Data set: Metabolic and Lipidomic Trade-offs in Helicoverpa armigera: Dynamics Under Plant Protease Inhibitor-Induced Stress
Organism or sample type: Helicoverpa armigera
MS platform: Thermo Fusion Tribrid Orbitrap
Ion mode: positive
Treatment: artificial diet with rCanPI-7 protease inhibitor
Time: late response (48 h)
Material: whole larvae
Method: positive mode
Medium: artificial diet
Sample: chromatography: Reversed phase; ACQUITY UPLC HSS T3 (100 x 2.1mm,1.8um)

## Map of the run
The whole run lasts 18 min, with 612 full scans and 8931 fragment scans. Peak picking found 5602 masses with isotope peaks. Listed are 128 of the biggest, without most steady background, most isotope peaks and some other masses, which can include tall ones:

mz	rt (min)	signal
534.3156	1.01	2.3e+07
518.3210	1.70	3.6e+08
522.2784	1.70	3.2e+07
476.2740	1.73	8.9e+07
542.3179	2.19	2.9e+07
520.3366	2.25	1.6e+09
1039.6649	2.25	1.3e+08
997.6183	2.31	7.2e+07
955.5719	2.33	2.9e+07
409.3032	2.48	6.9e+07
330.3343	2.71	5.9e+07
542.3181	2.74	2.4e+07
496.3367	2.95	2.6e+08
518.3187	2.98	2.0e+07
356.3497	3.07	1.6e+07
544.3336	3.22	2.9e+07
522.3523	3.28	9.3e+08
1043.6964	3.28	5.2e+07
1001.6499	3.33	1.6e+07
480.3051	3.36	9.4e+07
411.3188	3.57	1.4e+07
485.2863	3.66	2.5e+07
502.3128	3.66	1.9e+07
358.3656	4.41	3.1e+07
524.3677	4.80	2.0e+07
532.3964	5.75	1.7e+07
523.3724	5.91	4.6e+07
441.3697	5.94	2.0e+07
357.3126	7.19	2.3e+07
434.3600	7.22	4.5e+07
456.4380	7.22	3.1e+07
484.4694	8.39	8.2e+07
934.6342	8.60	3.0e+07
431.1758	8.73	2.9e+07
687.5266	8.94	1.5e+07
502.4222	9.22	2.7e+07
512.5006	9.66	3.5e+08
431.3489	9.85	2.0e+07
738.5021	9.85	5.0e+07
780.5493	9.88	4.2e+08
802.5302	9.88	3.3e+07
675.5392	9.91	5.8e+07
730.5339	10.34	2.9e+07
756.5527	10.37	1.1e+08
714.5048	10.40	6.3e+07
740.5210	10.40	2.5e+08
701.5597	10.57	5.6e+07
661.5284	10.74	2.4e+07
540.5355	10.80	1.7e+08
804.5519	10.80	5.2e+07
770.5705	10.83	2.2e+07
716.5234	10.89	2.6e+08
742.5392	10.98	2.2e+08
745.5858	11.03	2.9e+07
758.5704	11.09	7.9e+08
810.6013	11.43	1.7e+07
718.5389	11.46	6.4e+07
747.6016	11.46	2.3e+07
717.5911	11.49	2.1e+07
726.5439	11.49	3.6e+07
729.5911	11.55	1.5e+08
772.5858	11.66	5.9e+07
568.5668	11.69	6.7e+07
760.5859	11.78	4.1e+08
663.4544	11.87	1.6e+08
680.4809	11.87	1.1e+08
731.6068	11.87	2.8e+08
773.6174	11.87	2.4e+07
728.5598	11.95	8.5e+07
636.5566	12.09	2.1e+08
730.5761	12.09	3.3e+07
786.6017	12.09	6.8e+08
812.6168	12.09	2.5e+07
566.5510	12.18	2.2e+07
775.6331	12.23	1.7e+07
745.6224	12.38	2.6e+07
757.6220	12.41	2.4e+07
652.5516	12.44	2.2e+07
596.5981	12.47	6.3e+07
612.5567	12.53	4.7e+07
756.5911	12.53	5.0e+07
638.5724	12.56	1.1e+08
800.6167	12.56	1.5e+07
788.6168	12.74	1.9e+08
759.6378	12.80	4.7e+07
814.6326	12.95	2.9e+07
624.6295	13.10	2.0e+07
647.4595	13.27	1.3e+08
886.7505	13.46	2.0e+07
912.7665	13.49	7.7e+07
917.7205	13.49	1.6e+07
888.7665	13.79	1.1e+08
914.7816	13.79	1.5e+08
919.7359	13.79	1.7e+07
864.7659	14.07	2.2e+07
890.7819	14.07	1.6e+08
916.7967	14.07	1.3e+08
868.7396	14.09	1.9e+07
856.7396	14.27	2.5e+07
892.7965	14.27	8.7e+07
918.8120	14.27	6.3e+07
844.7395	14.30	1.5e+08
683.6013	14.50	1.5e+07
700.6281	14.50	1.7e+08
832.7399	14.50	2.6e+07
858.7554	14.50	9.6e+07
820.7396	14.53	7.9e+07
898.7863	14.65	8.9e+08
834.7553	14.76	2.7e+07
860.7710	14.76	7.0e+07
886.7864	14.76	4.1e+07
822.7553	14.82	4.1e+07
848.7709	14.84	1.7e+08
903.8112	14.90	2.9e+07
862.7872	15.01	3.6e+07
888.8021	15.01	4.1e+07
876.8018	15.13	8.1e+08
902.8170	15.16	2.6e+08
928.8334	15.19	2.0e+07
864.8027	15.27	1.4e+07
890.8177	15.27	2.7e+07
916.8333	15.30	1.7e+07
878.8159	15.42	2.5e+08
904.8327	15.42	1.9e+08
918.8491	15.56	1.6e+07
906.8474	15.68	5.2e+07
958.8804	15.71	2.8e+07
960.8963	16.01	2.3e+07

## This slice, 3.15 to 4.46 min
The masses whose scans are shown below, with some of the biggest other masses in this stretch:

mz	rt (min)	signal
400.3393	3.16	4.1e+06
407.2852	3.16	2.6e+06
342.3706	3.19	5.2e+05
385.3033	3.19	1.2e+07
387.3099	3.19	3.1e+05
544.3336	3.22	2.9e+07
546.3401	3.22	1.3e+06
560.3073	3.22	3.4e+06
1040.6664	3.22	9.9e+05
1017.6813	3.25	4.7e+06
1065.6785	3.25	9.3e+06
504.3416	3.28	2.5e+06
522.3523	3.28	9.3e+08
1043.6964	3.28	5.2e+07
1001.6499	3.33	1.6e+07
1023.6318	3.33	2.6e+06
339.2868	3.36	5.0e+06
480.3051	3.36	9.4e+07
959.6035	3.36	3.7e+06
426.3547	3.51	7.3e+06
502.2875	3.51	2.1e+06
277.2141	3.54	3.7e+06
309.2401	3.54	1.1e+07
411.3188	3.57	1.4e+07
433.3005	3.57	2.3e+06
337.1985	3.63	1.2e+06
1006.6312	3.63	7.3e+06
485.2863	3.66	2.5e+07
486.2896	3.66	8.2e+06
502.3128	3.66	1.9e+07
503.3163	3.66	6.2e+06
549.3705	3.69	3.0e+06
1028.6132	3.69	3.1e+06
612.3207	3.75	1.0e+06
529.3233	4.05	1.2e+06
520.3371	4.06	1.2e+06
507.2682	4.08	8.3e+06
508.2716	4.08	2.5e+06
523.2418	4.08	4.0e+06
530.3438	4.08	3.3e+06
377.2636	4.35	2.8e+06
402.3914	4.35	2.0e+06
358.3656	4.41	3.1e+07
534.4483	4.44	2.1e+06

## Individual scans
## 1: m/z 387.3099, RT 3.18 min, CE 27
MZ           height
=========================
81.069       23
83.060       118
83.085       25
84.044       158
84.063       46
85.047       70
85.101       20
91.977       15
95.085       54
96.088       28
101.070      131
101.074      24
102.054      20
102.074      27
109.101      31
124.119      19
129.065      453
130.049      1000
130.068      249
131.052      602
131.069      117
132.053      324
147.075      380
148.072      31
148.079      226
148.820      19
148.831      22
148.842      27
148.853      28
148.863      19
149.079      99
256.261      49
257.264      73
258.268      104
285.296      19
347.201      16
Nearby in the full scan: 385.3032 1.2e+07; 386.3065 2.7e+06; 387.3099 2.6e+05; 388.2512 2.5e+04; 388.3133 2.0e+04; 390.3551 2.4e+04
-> Precursor loses C5H7NO3 to 258.268. Small ions: 101.070 C4H9N2O+, 84.044 C4H6NO+, 83.060 C4H7N2+.

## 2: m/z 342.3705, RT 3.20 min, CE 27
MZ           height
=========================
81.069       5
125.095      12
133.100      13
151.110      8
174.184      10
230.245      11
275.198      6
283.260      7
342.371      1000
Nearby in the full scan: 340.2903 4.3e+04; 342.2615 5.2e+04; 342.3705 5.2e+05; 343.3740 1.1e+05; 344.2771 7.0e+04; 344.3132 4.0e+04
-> Assigned ions: 230.245 C14H32NO+, 174.184 C10H24NO+, 81.069 C6H9+. Composition C22H48NO+; not identified further.

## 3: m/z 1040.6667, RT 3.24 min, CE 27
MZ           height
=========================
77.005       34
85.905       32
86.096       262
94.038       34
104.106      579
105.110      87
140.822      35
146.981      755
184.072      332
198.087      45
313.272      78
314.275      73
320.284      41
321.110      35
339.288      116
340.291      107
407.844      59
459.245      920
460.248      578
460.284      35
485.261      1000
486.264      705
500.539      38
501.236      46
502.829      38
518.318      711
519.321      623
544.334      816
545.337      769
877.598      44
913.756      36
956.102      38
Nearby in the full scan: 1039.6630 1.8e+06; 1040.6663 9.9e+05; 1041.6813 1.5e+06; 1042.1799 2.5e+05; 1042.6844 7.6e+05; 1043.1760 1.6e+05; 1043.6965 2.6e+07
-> Small ions: 104.106 C5H14NO+, 86.096 C5H12N+.

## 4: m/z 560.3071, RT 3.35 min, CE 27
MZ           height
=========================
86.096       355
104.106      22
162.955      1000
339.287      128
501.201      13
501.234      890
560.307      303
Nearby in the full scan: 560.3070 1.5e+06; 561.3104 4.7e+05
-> Precursor loses C3H9N to 501.234. Assigned product ions: 501.234 C23H43KO7P+, 162.955 C2H5KO4P+, 86.096 C5H12N+. Probably LPC 18:1, C26H52NO7P, as [M+K]+.

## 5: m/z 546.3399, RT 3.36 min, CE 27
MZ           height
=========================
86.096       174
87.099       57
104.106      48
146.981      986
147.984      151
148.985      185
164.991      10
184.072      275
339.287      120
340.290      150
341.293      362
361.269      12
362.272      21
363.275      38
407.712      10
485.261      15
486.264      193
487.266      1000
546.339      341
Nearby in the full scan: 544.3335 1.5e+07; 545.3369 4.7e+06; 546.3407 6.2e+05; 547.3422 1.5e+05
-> Precursor loses C3H9N to 487.266. Small ions: 86.096 C5H12N+.

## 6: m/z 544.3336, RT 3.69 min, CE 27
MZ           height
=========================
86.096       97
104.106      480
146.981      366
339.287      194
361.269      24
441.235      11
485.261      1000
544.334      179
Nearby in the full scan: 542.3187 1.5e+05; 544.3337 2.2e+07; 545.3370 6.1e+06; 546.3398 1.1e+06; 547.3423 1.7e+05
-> This mass peaks at the same time as that of scan 4, and together they fit one molecule, C26H52NO7P, as [M+K]+ there and [M+Na]+ here. The precursor loses C3H9N (trimethylamine) to 485.261. Diagnostic: 104.106 choline. LPC 18:1, C26H52NO7P, [M+Na]+ (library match).

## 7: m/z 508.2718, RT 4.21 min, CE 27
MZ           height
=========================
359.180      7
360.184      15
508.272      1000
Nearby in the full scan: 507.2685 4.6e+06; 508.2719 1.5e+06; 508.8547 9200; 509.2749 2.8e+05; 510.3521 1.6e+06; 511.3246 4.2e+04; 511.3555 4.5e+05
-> Tentatively CCCc1ccc(C2OC(C(O)CO)C3OC(c4ccc(CCC)cc4)OC(CCC)C3O2)cc1 or a related isomer (C29H40O6, [M+Na]+). What was isolated is the M+1 isotope of that ion.

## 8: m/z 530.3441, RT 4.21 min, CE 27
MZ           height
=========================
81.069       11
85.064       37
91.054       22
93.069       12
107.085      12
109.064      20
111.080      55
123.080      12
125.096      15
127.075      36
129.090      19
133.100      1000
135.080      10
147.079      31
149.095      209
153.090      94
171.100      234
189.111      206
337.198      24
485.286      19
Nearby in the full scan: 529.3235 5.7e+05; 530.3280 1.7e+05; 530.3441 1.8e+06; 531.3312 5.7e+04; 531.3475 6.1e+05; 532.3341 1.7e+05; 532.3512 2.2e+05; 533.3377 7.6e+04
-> Fragments: 189.111 C9H17O4+, 171.100 C9H15O3+, 149.095 C10H13O+, 133.100 C10H13+. C31H48NO6+; most likely C31H44O6 as [M+NH4]+. No structure assigned. Class: Benzene and substituted derivatives.

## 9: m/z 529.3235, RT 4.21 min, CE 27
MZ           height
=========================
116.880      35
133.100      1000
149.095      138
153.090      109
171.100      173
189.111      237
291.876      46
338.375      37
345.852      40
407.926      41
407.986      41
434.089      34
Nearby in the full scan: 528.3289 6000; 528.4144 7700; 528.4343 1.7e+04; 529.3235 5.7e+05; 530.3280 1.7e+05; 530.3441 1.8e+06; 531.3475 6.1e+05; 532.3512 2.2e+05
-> Tentative formulas, best first: C24H49O12+, score 0.27.

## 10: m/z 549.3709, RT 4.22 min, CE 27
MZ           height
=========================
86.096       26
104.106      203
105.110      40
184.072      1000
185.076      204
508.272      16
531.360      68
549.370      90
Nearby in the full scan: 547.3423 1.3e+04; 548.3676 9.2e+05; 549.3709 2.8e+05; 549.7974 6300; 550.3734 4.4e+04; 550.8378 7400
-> Tentative composition C28H55NO7P+. What was isolated is the M+1 isotope of that ion.

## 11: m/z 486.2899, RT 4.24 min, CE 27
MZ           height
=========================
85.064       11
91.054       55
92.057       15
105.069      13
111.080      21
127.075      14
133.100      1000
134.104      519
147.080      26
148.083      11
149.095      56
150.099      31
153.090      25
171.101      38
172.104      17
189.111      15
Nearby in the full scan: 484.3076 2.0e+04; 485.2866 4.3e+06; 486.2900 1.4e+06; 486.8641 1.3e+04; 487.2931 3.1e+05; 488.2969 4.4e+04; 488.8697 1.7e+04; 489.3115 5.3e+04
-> Tentatively CCCc1ccc(C2OC(C(O)CO)C3OC(c4ccc(CCC)cc4)OC(CCC)C3O2)cc1 (C29H40O6, [M+H]+). Class: Benzene and substituted derivatives. What was isolated is the M+1 isotope of that ion.

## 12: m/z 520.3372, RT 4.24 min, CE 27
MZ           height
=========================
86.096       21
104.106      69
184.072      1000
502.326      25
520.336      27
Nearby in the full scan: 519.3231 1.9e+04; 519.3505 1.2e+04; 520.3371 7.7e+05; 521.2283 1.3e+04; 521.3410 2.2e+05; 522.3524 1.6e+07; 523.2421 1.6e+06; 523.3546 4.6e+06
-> Fragments: 184.072 C5H15NO4P+, 104.106 C5H14NO+. Tentatively the lipid LPC 18:2 (C26H50NO7P, [M+H]+).

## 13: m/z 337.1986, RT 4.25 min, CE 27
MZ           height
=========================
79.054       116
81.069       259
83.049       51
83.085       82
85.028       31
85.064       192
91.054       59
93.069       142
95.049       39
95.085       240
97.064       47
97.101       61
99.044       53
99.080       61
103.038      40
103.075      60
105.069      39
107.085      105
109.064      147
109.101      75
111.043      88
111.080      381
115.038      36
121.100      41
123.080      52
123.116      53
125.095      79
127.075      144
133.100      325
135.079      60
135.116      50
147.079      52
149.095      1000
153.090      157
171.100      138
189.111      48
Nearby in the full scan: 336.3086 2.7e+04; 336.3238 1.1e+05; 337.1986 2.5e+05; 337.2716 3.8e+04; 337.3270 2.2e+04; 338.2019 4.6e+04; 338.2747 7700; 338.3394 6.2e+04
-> Tentative composition C19H29O5+. May be an in-source fragment.

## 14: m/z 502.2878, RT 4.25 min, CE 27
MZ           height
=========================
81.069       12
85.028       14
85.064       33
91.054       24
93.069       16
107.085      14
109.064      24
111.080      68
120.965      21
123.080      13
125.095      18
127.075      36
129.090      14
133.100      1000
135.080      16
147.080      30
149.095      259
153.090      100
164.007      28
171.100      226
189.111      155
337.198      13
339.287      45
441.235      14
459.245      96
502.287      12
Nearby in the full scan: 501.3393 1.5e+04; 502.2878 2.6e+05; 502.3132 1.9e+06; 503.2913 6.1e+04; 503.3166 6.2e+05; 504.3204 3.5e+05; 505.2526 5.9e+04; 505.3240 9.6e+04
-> C23H46NNaO7P+; most likely C23H46NO7P as [M+Na]+. No structure assigned. Class: Glycerophospholipids. A better scan would help confirm this. The spectrum may be mixed.

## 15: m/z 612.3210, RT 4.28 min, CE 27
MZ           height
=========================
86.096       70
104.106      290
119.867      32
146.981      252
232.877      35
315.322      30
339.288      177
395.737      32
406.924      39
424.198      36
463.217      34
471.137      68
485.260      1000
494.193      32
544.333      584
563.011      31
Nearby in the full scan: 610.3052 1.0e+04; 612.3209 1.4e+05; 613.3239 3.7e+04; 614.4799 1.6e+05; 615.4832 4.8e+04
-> Small ions: 104.106 C5H14NO+, 86.096 C5H12N+.

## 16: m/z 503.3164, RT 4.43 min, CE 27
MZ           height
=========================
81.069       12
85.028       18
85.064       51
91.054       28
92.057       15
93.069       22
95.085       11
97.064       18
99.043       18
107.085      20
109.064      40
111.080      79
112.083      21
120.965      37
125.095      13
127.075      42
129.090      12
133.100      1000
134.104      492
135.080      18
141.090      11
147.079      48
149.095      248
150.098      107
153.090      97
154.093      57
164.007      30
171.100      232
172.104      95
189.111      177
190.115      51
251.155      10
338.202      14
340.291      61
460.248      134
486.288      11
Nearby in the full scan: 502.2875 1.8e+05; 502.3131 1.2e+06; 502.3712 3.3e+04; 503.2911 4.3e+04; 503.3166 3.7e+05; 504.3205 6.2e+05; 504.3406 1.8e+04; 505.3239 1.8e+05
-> [M+NH4]+ of C29H40O6, probably CCCc1ccc(C2OC(C(O)CO)C3OC(c4ccc(CCC)cc4)OC(CCC)C3O2)cc1. What was isolated is the M+1 isotope of that ion.

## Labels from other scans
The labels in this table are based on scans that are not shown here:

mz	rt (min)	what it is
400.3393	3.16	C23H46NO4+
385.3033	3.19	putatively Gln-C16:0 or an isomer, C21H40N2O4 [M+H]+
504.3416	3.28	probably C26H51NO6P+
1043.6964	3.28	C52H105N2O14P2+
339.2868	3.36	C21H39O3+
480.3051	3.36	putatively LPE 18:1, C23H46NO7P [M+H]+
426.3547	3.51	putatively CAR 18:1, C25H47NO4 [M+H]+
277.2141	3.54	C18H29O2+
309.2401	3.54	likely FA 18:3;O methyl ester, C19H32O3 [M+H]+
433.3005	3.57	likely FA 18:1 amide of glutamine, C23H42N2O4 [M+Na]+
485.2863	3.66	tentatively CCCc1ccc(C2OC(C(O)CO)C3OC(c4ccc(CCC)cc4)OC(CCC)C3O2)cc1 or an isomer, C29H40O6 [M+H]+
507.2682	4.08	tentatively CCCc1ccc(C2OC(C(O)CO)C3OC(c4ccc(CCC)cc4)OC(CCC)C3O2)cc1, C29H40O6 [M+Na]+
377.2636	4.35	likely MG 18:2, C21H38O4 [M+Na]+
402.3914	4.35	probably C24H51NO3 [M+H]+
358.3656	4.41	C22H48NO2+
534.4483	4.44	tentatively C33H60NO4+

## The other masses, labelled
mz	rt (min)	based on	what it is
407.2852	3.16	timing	probably [M+Na]+ of the molecule that gives 385.3033 (putatively Gln-C16:0 or an isomer)
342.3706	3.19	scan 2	probably C22H48NO+
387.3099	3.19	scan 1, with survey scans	probably an isotope peak of 385.3033
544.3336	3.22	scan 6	putatively LPC 18:1, C26H52NO7P [M+Na]+
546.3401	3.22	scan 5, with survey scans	probably an isotope peak of 544.3336
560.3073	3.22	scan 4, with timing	probably [M+K]+ of the molecule that gives 544.3336 (putatively LPC 18:1)
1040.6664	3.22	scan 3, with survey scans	probably an isotope peak of 1039.6631
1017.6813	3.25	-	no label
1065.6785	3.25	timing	probably [2M+Na]+ of the molecule that gives 544.3336 (putatively LPC 18:1)
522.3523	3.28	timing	probably [M+H]+ of the molecule that gives 544.3336 (putatively LPC 18:1)
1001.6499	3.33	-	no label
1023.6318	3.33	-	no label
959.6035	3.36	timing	probably [2M+H]+ of the molecule that gives 480.3051 (putatively LPE 18:1)
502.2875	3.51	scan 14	probably C23H46NO7P [M+Na]+ (the spectrum may be mixed)
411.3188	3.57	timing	probably [M+H]+ of the molecule that gives 433.3005 (likely FA 18:1 amide of glutamine)
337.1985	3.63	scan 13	tentatively C19H29O5+
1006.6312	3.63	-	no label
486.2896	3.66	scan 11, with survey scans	probably an isotope peak of 485.2863
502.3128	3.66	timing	probably [M+NH4]+ of the molecule that gives 485.2863 (C29H40O6)
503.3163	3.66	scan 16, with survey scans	probably an isotope peak of 502.3128
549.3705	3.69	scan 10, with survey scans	probably an isotope peak of 548.3672
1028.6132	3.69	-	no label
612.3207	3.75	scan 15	no label
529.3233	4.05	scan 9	no label
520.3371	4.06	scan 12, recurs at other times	tentatively LPC 18:2, C26H50NO7P [M+H]+ (perhaps background, or a peak's tail)
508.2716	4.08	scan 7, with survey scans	probably an isotope peak of 507.2682
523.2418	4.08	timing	probably [M+K]+ of the molecule that gives 507.2682 (C29H40O6)
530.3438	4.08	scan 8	probably C31H44O6 [M+NH4]+

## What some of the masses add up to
- At 3.19 min, 2 masses probably come from one molecule, putatively Gln-C16:0 or an isomer (C21H40N2O4): 385.3033 [M+H]+ and 407.2852 [M+Na]+.
- At 3.22 min, 4 masses probably come from one molecule, putatively LPC 18:1 (C26H52NO7P): 544.3336 [M+Na]+, 522.3523 [M+H]+, 560.3073 [M+K]+ and 1065.6785 [2M+Na]+.
- At 3.36 min, 2 masses probably come from one molecule, putatively LPE 18:1 (C23H46NO7P): 480.3051 [M+H]+ and 959.6035 [2M+H]+.
- At 3.57 min, 2 masses probably come from one molecule, likely FA 18:1 amide of glutamine (C23H42N2O4): 433.3005 [M+Na]+ and 411.3188 [M+H]+.
- At 3.66 min, 2 masses probably come from one molecule, tentatively CCCc1ccc(C2OC(C(O)CO)C3OC(c4ccc(CCC)cc4)OC(CCC)C3O2)cc1 or an isomer (C29H40O6): 485.2863 [M+H]+ and 502.3128 [M+NH4]+.
- At 4.08 min, 2 masses probably come from one molecule, tentatively CCCc1ccc(C2OC(C(O)CO)C3OC(c4ccc(CCC)cc4)OC(CCC)C3O2)cc1 (C29H40O6): 507.2682 [M+Na]+ and 523.2418 [M+K]+.